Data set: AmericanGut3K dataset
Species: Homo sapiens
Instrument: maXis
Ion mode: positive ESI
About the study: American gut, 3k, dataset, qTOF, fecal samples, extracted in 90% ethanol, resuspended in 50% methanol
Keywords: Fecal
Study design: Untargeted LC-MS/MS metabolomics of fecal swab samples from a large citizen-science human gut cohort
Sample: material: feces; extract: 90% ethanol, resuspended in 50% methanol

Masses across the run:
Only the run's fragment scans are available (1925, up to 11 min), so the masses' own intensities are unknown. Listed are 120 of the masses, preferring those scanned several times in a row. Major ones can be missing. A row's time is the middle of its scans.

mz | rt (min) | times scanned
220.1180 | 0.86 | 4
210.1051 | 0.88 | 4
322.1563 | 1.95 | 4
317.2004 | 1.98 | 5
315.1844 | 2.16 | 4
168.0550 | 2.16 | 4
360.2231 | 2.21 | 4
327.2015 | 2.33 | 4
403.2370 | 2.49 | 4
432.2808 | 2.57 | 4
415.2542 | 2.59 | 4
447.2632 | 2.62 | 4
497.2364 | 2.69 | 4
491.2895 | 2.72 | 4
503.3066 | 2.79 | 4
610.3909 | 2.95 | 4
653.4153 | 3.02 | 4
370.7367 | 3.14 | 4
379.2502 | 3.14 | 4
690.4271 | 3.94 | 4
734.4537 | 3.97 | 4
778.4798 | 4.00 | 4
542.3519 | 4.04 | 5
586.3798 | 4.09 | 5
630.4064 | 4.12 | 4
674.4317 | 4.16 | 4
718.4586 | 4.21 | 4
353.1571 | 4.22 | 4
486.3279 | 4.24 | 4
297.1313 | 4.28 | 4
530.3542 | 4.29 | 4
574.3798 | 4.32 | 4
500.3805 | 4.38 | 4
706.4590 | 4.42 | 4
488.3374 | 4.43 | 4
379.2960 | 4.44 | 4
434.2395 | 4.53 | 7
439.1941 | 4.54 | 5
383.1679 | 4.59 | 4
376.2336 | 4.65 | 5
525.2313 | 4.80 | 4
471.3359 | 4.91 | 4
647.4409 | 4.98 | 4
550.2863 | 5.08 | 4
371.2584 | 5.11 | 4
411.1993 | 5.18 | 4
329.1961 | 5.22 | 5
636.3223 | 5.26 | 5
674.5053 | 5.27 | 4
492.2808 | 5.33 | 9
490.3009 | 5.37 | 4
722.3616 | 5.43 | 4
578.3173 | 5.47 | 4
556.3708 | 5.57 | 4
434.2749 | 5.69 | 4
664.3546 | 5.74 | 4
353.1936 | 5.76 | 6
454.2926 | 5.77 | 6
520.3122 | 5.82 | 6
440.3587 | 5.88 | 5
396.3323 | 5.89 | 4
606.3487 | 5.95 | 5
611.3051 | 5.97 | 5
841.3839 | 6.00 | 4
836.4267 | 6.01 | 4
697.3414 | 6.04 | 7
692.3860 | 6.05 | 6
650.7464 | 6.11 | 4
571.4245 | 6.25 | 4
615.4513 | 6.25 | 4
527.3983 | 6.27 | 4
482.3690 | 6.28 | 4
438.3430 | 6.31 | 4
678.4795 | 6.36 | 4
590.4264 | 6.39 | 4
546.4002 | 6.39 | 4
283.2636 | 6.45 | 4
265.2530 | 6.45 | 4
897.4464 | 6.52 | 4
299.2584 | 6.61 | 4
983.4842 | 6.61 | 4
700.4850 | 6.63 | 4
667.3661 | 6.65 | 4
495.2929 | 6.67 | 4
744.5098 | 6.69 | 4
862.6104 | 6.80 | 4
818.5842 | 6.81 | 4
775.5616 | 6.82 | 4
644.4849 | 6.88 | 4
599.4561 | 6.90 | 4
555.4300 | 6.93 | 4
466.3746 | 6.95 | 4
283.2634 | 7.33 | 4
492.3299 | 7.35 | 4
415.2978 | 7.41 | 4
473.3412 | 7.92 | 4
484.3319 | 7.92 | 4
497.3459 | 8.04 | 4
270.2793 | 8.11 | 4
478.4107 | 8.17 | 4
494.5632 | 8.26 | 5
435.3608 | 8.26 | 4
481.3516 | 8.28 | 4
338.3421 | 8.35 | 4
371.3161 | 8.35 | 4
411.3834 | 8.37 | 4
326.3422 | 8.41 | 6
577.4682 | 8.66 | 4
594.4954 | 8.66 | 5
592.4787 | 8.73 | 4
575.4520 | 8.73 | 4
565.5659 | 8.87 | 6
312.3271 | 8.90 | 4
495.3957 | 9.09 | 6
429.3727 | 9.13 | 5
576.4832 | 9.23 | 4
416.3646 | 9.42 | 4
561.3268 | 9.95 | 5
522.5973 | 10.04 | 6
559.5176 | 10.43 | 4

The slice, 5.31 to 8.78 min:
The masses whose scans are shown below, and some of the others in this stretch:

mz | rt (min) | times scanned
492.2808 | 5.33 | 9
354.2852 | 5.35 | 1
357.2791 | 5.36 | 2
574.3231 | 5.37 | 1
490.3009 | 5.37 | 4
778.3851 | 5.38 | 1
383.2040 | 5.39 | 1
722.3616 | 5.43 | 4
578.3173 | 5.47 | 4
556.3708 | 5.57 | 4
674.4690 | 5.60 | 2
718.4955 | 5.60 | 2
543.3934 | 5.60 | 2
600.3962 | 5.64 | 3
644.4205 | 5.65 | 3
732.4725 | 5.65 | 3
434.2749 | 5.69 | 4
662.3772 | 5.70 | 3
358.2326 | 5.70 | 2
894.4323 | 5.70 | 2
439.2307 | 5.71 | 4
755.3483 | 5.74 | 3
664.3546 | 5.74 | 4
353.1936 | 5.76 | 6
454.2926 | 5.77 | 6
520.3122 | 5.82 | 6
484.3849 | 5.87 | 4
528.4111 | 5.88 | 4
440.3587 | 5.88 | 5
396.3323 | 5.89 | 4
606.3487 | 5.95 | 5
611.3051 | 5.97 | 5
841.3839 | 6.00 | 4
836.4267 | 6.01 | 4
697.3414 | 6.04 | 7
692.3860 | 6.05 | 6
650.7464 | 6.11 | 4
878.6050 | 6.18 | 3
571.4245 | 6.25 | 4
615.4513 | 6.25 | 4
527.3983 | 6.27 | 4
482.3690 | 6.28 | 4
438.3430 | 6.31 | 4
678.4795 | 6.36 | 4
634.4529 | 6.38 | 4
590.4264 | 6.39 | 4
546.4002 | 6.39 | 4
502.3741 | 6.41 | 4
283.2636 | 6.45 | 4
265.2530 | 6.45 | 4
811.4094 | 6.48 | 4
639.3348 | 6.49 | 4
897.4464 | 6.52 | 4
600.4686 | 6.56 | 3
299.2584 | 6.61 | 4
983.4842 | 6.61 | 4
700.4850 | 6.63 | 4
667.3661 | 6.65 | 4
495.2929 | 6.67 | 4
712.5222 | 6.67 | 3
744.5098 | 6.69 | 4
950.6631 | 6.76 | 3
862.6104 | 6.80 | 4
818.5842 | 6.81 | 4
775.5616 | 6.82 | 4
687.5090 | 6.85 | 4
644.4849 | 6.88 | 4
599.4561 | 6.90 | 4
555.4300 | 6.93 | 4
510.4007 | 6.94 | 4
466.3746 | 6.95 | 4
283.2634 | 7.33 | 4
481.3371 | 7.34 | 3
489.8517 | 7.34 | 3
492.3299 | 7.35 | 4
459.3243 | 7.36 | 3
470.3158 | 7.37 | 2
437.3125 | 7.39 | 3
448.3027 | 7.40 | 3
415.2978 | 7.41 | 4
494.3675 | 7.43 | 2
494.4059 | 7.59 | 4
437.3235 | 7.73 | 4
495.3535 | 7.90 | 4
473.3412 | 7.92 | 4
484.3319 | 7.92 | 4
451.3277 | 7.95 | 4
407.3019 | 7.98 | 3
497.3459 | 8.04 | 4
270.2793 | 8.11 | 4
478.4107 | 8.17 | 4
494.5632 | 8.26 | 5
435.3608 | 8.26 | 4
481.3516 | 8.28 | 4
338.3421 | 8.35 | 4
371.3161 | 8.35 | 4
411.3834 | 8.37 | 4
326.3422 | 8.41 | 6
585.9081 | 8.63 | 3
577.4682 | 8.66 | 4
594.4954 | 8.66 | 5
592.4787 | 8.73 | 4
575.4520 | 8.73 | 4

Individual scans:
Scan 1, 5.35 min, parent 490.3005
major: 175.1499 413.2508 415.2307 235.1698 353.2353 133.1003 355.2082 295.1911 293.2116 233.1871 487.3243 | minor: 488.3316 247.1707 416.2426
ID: The ion is C24H44NO9+. Estimated probability 0.92.
Annotated peaks:
  235.1698: C15H23O2+
  293.2116: C18H29O3+ loss of C6H15NO6
  295.1911: C17H27O4+ loss of C7H17NO5
  353.2353: C23H31NO2+•
  413.2508: C22H37O7+ loss of C2H7NO2
  415.2307: C21H35O8+ loss of C3H9NO

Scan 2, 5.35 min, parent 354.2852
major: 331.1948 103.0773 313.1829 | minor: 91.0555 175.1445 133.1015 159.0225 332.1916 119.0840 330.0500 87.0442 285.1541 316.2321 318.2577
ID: Ion formula probably C17H40NO6+. A better scan would help confirm this. Some main peaks are unassigned, so the spectrum may be mixed.

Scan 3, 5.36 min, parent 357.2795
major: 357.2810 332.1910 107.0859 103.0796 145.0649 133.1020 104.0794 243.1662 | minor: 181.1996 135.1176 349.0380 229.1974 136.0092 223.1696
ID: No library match. Formula: undetermined. Low-mass fragments fit 107.0859 C8H11+.

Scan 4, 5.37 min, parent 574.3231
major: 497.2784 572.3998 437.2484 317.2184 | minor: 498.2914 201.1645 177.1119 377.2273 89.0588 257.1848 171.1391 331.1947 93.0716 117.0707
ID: Ion formula probably C28H48NO11+. A better scan would help confirm this.

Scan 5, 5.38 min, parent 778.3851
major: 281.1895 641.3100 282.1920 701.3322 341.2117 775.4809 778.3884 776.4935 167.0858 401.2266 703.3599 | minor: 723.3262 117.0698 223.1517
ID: Ion formula probably C36H60NO17+. Estimated probability 0.57.
Annotated peaks:
  117.0698: C9H9+
  167.0858: C13H11+
  281.1895: C20H25O+
  282.1920: C12H28NO6+
  341.2117: C22H29O3+
  401.2266: C31H29+
  701.3322: C34H53O15+ loss of C2H7NO2
  723.3262: C32H53NO17+•
  778.3884: C36H60NO17+ precursor

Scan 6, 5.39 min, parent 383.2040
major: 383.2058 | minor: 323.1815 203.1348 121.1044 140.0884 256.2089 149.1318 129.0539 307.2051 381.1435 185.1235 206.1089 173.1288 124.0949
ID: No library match. Formula: undetermined. Neutral losses: C2H4O2 to 323.1815. Low-mass fragments fit 149.1318 C11H17+.

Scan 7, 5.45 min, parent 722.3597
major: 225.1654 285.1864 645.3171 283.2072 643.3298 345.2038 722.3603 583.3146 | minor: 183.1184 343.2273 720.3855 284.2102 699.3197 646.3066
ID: Ion formula probably C33H56NO16+. A better scan would help confirm this.

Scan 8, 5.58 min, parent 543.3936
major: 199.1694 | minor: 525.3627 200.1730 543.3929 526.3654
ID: Ion formula probably C36H51N2O2+. Another ion of the same compound would help confirm this. Estimated probability 0.54.
Annotated peaks:
  199.1694: C12H23O2+
  543.3929: C36H51N2O2+ precursor

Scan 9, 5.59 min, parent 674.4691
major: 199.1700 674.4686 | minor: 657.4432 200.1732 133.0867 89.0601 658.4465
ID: Likely CCCCCCCCCC(=O)OCCOCCOCCOCCOCCOCCOCCOCCOCCOCCOCCO (C32H64O13, [M+NH4]+). Estimated probability 0.76. Likely class: Fatty Acyls.
Structure candidates for C32H64O13 [M+NH4]+, most likely first:
  CCCCCCCCCC(=O)OCCOCCOCCOCCOCCOCCOCCOCCOCCOCCOCCO 76%
  other 24%
Annotated peaks:
  89.0601: C4H9O2+ (*CCOCCO)
  199.1700: C12H23O2+ (*CCOC(=O)CCCCCCCCC)
  657.4432: C32H65O13+ loss of NH3
  674.4686: C32H68NO13+ precursor

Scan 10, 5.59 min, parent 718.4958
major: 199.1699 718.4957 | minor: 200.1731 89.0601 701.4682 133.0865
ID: Tentatively CCCCCCCCCC(=O)OCCOCCOCCOCCOCCOCCOCCOCCOCCOCCOCCOCCO (C34H68O14, [M+NH4]+). Estimated probability 0.63. Likely class: Fatty Acyls.
Structure candidates for C34H68O14 [M+NH4]+, most likely first:
  CCCCCCCCCC(=O)OCCOCCOCCOCCOCCOCCOCCOCCOCCOCCOCCOCCO 63%
  other 37%
Annotated peaks:
  89.0601: C4H9O2+
  199.1699: C12H23O2+
  701.4682: C34H69O14+ loss of NH3
  718.4957: C34H72NO14+ precursor

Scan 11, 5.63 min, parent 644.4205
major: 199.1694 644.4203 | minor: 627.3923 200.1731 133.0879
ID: Likely CCCCCCCCCC(=O)OCCOCCOCCOCCOCCOCCOCCOCCOCCOCC(=O)O (C30H58O13, [M+NH4]+). Estimated probability 0.76.
Structure candidates for C30H58O13 [M+NH4]+, most likely first:
  CCCCCCCCCC(=O)OCCOCCOCCOCCOCCOCCOCCOCCOCCOCC(=O)O 76%
  other 24%
Annotated peaks:
  199.1694: C12H23O2+ (*CCOC(=O)CCCCCCCCC)
  627.3923: C30H59O13+ loss of NH3
  644.4203: C30H62NO13+ precursor

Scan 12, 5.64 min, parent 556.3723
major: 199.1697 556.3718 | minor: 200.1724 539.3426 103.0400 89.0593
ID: Likely CCCCCCCCCC(=O)OCCOCCOCCOCCOCCOCCOCCOCC(=O)O (C26H50O11, [M+NH4]+). Estimated probability 0.78. Likely class: Carboxylic acids and derivatives.
Structure candidates for C26H50O11 [M+NH4]+, most likely first:
  CCCCCCCCCC(=O)OCCOCCOCCOCCOCCOCCOCCOCC(=O)O 78%
  other 22%
Annotated peaks:
  89.0593: C4H9O2+
  199.1697: C12H23O2+ (*CCOC(=O)CCCCCCCCC)
  539.3426: C26H51O11+ loss of NH3
  556.3718: C26H54NO11+ precursor

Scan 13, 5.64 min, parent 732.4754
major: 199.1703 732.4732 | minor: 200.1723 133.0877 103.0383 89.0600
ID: The ion is C34H70NO15+. A better scan would help confirm this.

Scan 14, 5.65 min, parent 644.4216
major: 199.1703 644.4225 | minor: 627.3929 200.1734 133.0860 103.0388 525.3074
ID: Ion formula probably C30H62NO13+. A better scan would help confirm this.

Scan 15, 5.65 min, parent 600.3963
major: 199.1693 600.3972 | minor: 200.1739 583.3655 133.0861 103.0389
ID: Likely CCCCCCCCCC(=O)OCCOCCOCCOCCOCCOCCOCCOCCOCC(=O)O (C28H54O12, [M+NH4]+). Estimated probability 0.78.
Structure candidates for C28H54O12 [M+NH4]+, most likely first:
  CCCCCCCCCC(=O)OCCOCCOCCOCCOCCOCCOCCOCCOCC(=O)O 78%
  other 22%
Annotated peaks:
  103.0389: C4H7O3+ (*CCOCC(=O)O)
  199.1693: C12H23O2+ (*CCOC(=O)CCCCCCCCC)
  583.3655: C28H55O12+ loss of NH3
  600.3972: C28H58NO12+ precursor

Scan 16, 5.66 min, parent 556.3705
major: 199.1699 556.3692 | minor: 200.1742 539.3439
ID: Likely CCCCCCCCCC(=O)OCCOCCOCCOCCOCCOCCOCCOCC(=O)O (C26H50O11, [M+NH4]+). Estimated probability 0.77. Likely class: Carboxylic acids and derivatives.
Structure candidates for C26H50O11 [M+NH4]+, most likely first:
  CCCCCCCCCC(=O)OCCOCCOCCOCCOCCOCCOCCOCC(=O)O 77%
  other 23%
Annotated peaks:
  199.1699: C12H23O2+ (*CCOC(=O)CCCCCCCCC)
  539.3439: C26H51O11+ loss of NH3
  556.3692: C26H54NO11+ precursor

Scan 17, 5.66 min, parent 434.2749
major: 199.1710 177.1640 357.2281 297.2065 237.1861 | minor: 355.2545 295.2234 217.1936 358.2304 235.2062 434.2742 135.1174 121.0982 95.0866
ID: Ion formula probably C21H40NO8+. A better scan would help confirm this. Estimated probability 0.79.
Annotated peaks:
  135.1174: C10H15+
  177.1640: C13H21+
  217.1936: C16H25+
  235.2062: C16H27O+ loss of C5H13NO7
  297.2065: C17H29O4+ loss of C4H11NO4
  357.2281: C19H33O6+ loss of C2H7NO2
  434.2742: C21H40NO8+ precursor

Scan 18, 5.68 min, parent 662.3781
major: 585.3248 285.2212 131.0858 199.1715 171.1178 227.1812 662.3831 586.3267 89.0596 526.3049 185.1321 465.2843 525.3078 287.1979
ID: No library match. Formula: undetermined. Low-mass fragments fit 131.0858 C10H11+, 89.0596 C4H9O2+. Often a marker: 89.0596 (polyethylene glycol unit); isomers are possible.

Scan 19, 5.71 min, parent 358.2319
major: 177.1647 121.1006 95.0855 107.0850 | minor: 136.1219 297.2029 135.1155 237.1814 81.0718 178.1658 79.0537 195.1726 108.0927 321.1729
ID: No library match. Formula: undetermined. Low-mass fragments fit 121.1006 C9H13+, 107.0850 C8H11+, 95.0855 C7H11+, 79.0537 C6H7+.

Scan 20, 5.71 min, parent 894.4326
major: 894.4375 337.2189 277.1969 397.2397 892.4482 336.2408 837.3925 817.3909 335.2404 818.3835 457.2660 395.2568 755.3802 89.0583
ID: Ion formula probably C41H68NO20+. Another ion of the same compound would help confirm this.

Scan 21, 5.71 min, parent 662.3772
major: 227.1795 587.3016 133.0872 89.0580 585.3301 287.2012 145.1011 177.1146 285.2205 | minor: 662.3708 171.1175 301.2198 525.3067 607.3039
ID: Ion formula probably C32H56NO13+. Another ion of the same compound would help confirm this. Estimated probability 0.59.
Annotated peaks:
  145.1011: C11H13+
  171.1175: C13H15+
  227.1795: C17H23+
  285.2205: C20H29O+
  287.2012: C19H27O2+
  525.3067: C28H45O9+ loss of C4H11NO4
  587.3016: C29H47O12+ loss of C3H9NO
  662.3708: C32H56NO13+ precursor

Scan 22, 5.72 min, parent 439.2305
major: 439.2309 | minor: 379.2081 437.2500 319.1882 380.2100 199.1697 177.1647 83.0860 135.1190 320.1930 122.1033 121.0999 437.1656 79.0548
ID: The ion is C21H36NaO8+. A better scan would help confirm this. Estimated probability 0.92.
Annotated peaks:
  79.0548: C6H7+
  83.0860: C6H11+
  121.0999: C9H13+
  199.1697: C12H23O2+
  379.2081: C19H32NaO6+ loss of C2H4O2
  439.2309: C21H36NaO8+ precursor

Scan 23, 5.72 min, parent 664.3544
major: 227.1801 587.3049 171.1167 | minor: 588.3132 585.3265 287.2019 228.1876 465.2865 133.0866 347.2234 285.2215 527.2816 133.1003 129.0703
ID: Ion formula probably C31H54NO14+. Another ion of the same compound would help confirm this. Estimated probability 0.77.
Annotated peaks:
  129.0703: C10H9+
  171.1167: C13H15+
  227.1801: C17H23+
  228.1876: C17H24+•
  285.2215: C20H29O+
  347.2234: C24H29NO+•
  527.2816: C27H43O10+ loss of C4H11NO4
  585.3265: C30H49O11+ loss of CH5NO3
  587.3049: C29H47O12+ loss of C2H7NO2
  588.3132: C29H48O12+•

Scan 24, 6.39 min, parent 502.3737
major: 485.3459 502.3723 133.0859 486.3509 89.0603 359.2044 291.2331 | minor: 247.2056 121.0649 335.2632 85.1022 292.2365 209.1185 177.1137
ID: Likely formula C27H48O7 ([M+NH4]+, ion C27H52NO7+). Estimated probability 0.93.
Structure candidates for C27H48O7 [M+NH4]+, most likely first:
  CCCCCCC(C)(C)c1ccc(OCCOCCOCCOCCOCCOCCO)cc1 36%
  CCCCCCCCCc1ccc(OCCOCCOCCOCCOCCOCCO)cc1 13%
  CCC(C)CCC(CC)c1ccc(OCCOCCOCCOCCOCCOCCO)cc1 4%
  other 47%
Annotated peaks:
  121.0649: C8H9O+
  247.2056: C17H27O+
  359.2044: C18H31O7+ loss of C9H21N
  485.3459: C27H49O7+ loss of NH3
  502.3723: C27H52NO7+ precursor

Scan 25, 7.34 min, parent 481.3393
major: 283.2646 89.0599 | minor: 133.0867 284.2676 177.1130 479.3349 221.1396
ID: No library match. Formula: undetermined. Low-mass fragments fit 89.0599 C4H9O2+. Often a marker: 89.0599 (polyethylene glycol unit); isomers are possible.

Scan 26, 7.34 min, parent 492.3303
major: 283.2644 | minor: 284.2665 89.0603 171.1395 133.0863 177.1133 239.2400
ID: Ion formula probably C28H46NO6+. A better scan would help confirm this. Estimated probability 0.69.
Annotated peaks:
  283.2644: C18H35O2+

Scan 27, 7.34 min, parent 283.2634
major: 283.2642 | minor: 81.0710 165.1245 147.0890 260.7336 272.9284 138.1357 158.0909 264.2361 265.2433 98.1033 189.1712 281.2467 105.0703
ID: Ion formula probably C18H35O2+.

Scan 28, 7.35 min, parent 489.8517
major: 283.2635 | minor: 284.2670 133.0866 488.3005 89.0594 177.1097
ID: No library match. Formula: undetermined. Low-mass fragments fit 89.0594 C4H9O2+.

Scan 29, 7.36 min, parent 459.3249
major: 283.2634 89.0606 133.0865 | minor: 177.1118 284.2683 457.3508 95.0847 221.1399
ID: Ion formula probably C27H43N2O4+. A better scan would help confirm this. Estimated probability 0.65.
Annotated peaks:
  95.0847: C7H11+
  283.2634: C18H35O2+ loss of C9H8N2O2

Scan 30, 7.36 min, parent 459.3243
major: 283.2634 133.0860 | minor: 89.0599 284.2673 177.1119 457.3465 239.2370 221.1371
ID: Ion formula probably C27H43N2O4+. A better scan would help confirm this. Estimated probability 0.67.
Annotated peaks:
  239.2370: C16H31O+
  283.2634: C18H35O2+ loss of C9H8N2O2

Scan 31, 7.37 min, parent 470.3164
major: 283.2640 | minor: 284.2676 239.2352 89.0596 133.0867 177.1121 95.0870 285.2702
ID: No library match. Formula: undetermined. Low-mass fragments fit 89.0596 C4H9O2+.

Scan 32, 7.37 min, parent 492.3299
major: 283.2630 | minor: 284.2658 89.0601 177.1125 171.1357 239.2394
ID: Ion formula probably C28H46NO6+. A better scan would help confirm this. Estimated probability 0.77.
Annotated peaks:
  283.2630: C18H35O2+

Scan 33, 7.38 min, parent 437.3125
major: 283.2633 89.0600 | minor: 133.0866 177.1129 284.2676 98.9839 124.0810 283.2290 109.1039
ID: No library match. Formula: undetermined. Low-mass fragments fit 89.0600 C4H9O2+. Often a marker: 89.0600 (polyethylene glycol unit); isomers are possible.

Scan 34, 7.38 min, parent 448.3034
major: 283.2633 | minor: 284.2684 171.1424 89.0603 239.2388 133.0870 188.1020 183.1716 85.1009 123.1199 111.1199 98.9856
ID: Ion formula probably C26H42NO5+. A better scan would help confirm this. Estimated probability 0.80.
Annotated peaks:
  85.1009: C6H13+
  283.2633: C18H35O2+ loss of C8H7NO3

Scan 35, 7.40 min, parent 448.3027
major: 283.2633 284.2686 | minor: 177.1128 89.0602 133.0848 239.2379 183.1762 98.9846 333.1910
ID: Ion formula probably C26H42NO5+. A better scan would help confirm this. Estimated probability 0.83.
Annotated peaks:
  239.2379: C16H31O+
  283.2633: C18H35O2+ loss of C8H7NO3

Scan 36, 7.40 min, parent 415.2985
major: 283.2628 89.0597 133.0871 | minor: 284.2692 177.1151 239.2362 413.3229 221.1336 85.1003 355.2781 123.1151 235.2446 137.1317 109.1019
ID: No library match. Formula: undetermined. Low-mass fragments fit 89.0597 C4H9O2+, 85.1003 C6H13+. Often a marker: 89.0597 (polyethylene glycol unit); isomers are possible.

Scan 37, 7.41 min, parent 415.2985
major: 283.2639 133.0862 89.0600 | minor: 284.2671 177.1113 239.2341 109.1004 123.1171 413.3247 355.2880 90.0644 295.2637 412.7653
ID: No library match. Formula: undetermined. Low-mass fragments fit 123.1171 C9H15+, 109.1004 C8H13+, 89.0600 C4H9O2+. Often a marker: 89.0600 (polyethylene glycol unit); isomers are possible.

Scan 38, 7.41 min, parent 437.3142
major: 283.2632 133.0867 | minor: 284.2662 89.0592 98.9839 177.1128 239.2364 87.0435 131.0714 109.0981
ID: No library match. Formula: undetermined. Low-mass fragments fit 89.0592 C4H9O2+, 87.0435 C4H7O2+. Often a marker: 89.0592 (polyethylene glycol unit); isomers are possible.

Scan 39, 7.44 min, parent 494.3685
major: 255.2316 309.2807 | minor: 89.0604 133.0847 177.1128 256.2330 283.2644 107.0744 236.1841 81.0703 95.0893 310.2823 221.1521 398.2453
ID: Ion formula probably C29H52NO3S+. A better scan would help confirm this. Estimated probability 0.74.
Annotated peaks:
  81.0703: C6H9+
  221.1521: C14H21O2+
  255.2316: C16H31O2+
  283.2644: C18H35O2+

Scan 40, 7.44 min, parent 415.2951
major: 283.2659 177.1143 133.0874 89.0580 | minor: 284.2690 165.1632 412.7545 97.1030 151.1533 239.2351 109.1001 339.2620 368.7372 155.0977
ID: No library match. Formula: undetermined. Low-mass fragments fit 165.1632 C12H21+, 109.1001 C8H13+.

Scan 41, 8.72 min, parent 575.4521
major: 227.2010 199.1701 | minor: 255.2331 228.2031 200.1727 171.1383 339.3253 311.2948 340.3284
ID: [M+H]+ of C32H62O8; probably CCCCCCCCCCCC(=O)OCCOCCOCCOCCOCCOC(=O)CCCCCCCCC or a near isomer. Estimated probability 0.71. Likely class: Glycerolipids.
Annotated peaks:
  171.1383: C10H19O2+
  199.1701: C12H23O2+
  227.2010: C14H27O2+
  311.2948: C20H39O2+
  339.3253: C22H43O2+

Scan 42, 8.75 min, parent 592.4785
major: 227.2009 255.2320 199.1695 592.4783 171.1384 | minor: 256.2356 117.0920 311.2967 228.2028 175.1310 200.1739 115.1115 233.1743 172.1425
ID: Comes out with scan 41, and the two masses fit one molecule, C32H62O8, as [M+H]+ there and [M+NH4]+ here. So this ion is probably C32H66NO8+.
Annotated peaks:
  115.1115: C7H15O+
  171.1384: C10H19O2+
  199.1695: C12H23O2+
  227.2009: C14H27O2+
  233.1743: C12H25O4+
  255.2320: C16H31O2+
  592.4783: C32H66NO8+ precursor

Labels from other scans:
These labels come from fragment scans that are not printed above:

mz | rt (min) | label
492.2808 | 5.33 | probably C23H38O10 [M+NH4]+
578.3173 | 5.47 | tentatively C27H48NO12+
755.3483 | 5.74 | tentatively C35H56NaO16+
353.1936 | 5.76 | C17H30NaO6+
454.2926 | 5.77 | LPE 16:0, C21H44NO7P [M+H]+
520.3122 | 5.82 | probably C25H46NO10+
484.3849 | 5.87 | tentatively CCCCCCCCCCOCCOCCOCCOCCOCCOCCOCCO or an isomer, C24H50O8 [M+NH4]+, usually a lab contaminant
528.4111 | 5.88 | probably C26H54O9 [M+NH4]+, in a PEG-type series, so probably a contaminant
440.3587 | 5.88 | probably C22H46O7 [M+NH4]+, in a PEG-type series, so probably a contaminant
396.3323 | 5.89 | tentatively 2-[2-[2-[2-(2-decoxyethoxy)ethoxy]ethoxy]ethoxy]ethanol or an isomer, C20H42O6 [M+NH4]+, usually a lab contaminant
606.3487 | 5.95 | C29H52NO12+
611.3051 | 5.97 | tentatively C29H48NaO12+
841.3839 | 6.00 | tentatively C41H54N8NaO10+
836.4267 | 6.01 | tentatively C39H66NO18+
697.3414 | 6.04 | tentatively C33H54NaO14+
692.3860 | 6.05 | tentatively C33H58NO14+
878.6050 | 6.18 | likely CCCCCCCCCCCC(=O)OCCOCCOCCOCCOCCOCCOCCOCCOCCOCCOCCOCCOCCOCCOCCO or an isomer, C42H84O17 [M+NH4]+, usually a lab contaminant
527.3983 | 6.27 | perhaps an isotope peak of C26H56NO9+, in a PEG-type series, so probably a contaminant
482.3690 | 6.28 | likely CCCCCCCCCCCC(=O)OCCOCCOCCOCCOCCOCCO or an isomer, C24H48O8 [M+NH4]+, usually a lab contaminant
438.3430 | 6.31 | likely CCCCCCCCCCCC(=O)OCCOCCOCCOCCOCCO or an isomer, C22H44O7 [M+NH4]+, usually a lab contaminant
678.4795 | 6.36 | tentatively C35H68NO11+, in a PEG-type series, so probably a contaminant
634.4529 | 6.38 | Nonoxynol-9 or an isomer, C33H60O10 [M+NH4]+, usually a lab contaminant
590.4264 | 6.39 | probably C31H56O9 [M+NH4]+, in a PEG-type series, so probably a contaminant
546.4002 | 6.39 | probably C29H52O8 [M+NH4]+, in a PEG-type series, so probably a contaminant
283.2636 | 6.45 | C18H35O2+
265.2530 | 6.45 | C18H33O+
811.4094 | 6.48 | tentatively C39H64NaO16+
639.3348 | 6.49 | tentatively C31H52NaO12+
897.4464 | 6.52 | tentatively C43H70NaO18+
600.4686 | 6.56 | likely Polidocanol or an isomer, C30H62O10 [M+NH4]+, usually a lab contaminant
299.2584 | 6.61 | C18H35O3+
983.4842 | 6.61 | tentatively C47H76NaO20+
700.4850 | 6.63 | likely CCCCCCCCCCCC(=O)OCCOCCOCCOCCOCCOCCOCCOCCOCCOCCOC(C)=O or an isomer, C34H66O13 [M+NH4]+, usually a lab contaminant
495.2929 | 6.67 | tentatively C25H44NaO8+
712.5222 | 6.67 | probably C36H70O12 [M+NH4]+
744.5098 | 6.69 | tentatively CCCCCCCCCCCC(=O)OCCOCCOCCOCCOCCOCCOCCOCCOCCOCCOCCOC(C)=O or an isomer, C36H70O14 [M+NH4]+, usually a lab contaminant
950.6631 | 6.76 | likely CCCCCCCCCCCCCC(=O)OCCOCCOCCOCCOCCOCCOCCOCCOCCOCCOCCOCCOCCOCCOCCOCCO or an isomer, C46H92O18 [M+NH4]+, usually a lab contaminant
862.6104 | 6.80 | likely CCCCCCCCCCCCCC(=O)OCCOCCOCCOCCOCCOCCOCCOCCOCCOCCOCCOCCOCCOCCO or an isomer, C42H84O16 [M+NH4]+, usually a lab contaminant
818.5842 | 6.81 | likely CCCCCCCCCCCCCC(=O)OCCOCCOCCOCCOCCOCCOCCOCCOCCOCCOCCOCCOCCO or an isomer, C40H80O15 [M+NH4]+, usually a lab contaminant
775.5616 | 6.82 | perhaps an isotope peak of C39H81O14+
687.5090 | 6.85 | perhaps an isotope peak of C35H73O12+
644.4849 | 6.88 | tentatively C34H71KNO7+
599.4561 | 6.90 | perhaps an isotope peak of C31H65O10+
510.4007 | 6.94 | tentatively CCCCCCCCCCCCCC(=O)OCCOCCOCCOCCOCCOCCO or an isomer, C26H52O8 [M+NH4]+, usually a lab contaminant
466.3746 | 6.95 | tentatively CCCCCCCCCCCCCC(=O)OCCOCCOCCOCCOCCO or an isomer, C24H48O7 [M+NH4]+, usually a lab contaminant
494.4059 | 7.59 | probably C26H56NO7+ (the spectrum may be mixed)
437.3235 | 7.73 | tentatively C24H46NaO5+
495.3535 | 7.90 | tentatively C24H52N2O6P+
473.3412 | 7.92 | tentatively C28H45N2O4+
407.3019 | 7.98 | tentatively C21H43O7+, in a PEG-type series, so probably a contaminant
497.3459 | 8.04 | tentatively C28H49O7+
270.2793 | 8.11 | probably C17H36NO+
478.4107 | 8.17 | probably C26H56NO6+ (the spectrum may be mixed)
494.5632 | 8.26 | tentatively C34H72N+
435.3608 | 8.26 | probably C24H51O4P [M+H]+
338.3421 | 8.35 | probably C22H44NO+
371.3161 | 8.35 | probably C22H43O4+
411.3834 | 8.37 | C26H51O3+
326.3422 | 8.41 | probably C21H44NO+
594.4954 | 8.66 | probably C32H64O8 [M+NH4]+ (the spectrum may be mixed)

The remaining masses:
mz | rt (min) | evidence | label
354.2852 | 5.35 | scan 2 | tentatively C17H40NO6+ (the spectrum may be mixed)
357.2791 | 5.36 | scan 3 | no label
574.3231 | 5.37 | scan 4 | tentatively C28H48NO11+
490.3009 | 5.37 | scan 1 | C24H44NO9+
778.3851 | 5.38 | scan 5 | tentatively C36H60NO17+
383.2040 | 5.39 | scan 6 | no label
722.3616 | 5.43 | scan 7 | tentatively C33H56NO16+
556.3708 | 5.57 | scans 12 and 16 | likely CCCCCCCCCC(=O)OCCOCCOCCOCCOCCOCCOCCOCC(=O)O, C26H50O11 [M+NH4]+, usually a lab contaminant
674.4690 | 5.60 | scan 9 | likely CCCCCCCCCC(=O)OCCOCCOCCOCCOCCOCCOCCOCCOCCOCCOCCO, C32H64O13 [M+NH4]+, usually a lab contaminant
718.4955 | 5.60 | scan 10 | tentatively CCCCCCCCCC(=O)OCCOCCOCCOCCOCCOCCOCCOCCOCCOCCOCCOCCO, C34H68O14 [M+NH4]+, usually a lab contaminant
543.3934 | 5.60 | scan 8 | tentatively C36H51N2O2+
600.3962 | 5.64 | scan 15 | likely CCCCCCCCCC(=O)OCCOCCOCCOCCOCCOCCOCCOCCOCC(=O)O, C28H54O12 [M+NH4]+, usually a lab contaminant
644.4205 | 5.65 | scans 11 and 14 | likely CCCCCCCCCC(=O)OCCOCCOCCOCCOCCOCCOCCOCCOCCOCC(=O)O, C30H58O13 [M+NH4]+, usually a lab contaminant
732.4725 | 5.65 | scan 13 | probably C34H70NO15+, in a PEG-type series, so probably a contaminant
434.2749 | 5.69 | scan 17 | tentatively C21H40NO8+
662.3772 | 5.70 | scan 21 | tentatively C32H56NO13+
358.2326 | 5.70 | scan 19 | no label
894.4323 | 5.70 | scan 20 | tentatively C41H68NO20+
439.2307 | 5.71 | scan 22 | probably C21H36NaO8+
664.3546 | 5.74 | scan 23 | tentatively C31H54NO14+
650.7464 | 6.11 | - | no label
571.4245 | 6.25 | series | probably an ethoxylated polymer, one of a series 44.026 Da apart in neutral mass
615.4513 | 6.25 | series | probably an ethoxylated polymer, one of a series 44.026 Da apart in neutral mass
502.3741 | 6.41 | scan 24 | probably C27H48O7 [M+NH4]+, in a PEG-type series, so probably a contaminant
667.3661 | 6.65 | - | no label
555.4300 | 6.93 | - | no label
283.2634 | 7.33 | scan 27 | tentatively C18H35O2+
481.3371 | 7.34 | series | probably an ethoxylated polymer, one of a series 44.026 Da apart in neutral mass
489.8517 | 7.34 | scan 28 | no label
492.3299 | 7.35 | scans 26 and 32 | tentatively C28H46NO6+
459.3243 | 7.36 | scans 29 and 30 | tentatively C27H43N2O4+
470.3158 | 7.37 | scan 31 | no label
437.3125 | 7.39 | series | probably an ethoxylated polymer, one of a series 44.026 Da apart in neutral mass
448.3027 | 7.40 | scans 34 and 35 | tentatively C26H42NO5+
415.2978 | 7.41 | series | probably an ethoxylated polymer, one of a series 44.026 Da apart in neutral mass
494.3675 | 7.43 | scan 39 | tentatively C29H52NO3S+
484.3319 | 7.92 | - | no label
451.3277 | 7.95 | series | probably an ethoxylated polymer, one of a series 44.026 Da apart in neutral mass
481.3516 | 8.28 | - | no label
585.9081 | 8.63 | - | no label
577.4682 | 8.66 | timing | probably [M+H]+ of the molecule that gives 594.4954 (C32H64O8)
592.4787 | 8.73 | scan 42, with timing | probably [M+NH4]+ of the molecule that gives 575.4520 (C32H62O8), usually a lab contaminant
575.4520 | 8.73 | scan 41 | likely CCCCCCCCCCCC(=O)OCCOCCOCCOCCOCCOC(=O)CCCCCCCCC or an isomer, C32H62O8 [M+H]+, usually a lab contaminant

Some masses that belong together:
- At 8.66 min, 2 masses probably come from one molecule, C32H64O8: 594.4954 [M+NH4]+ and 577.4682 [M+H]+.
- At 8.73 min, 2 masses probably come from one molecule, likely CCCCCCCCCCCC(=O)OCCOCCOCCOCCOCCOC(=O)CCCCCCCCC or an isomer (C32H62O8), usually a lab contaminant: 575.4520 [M+H]+ and 592.4787 [M+NH4]+.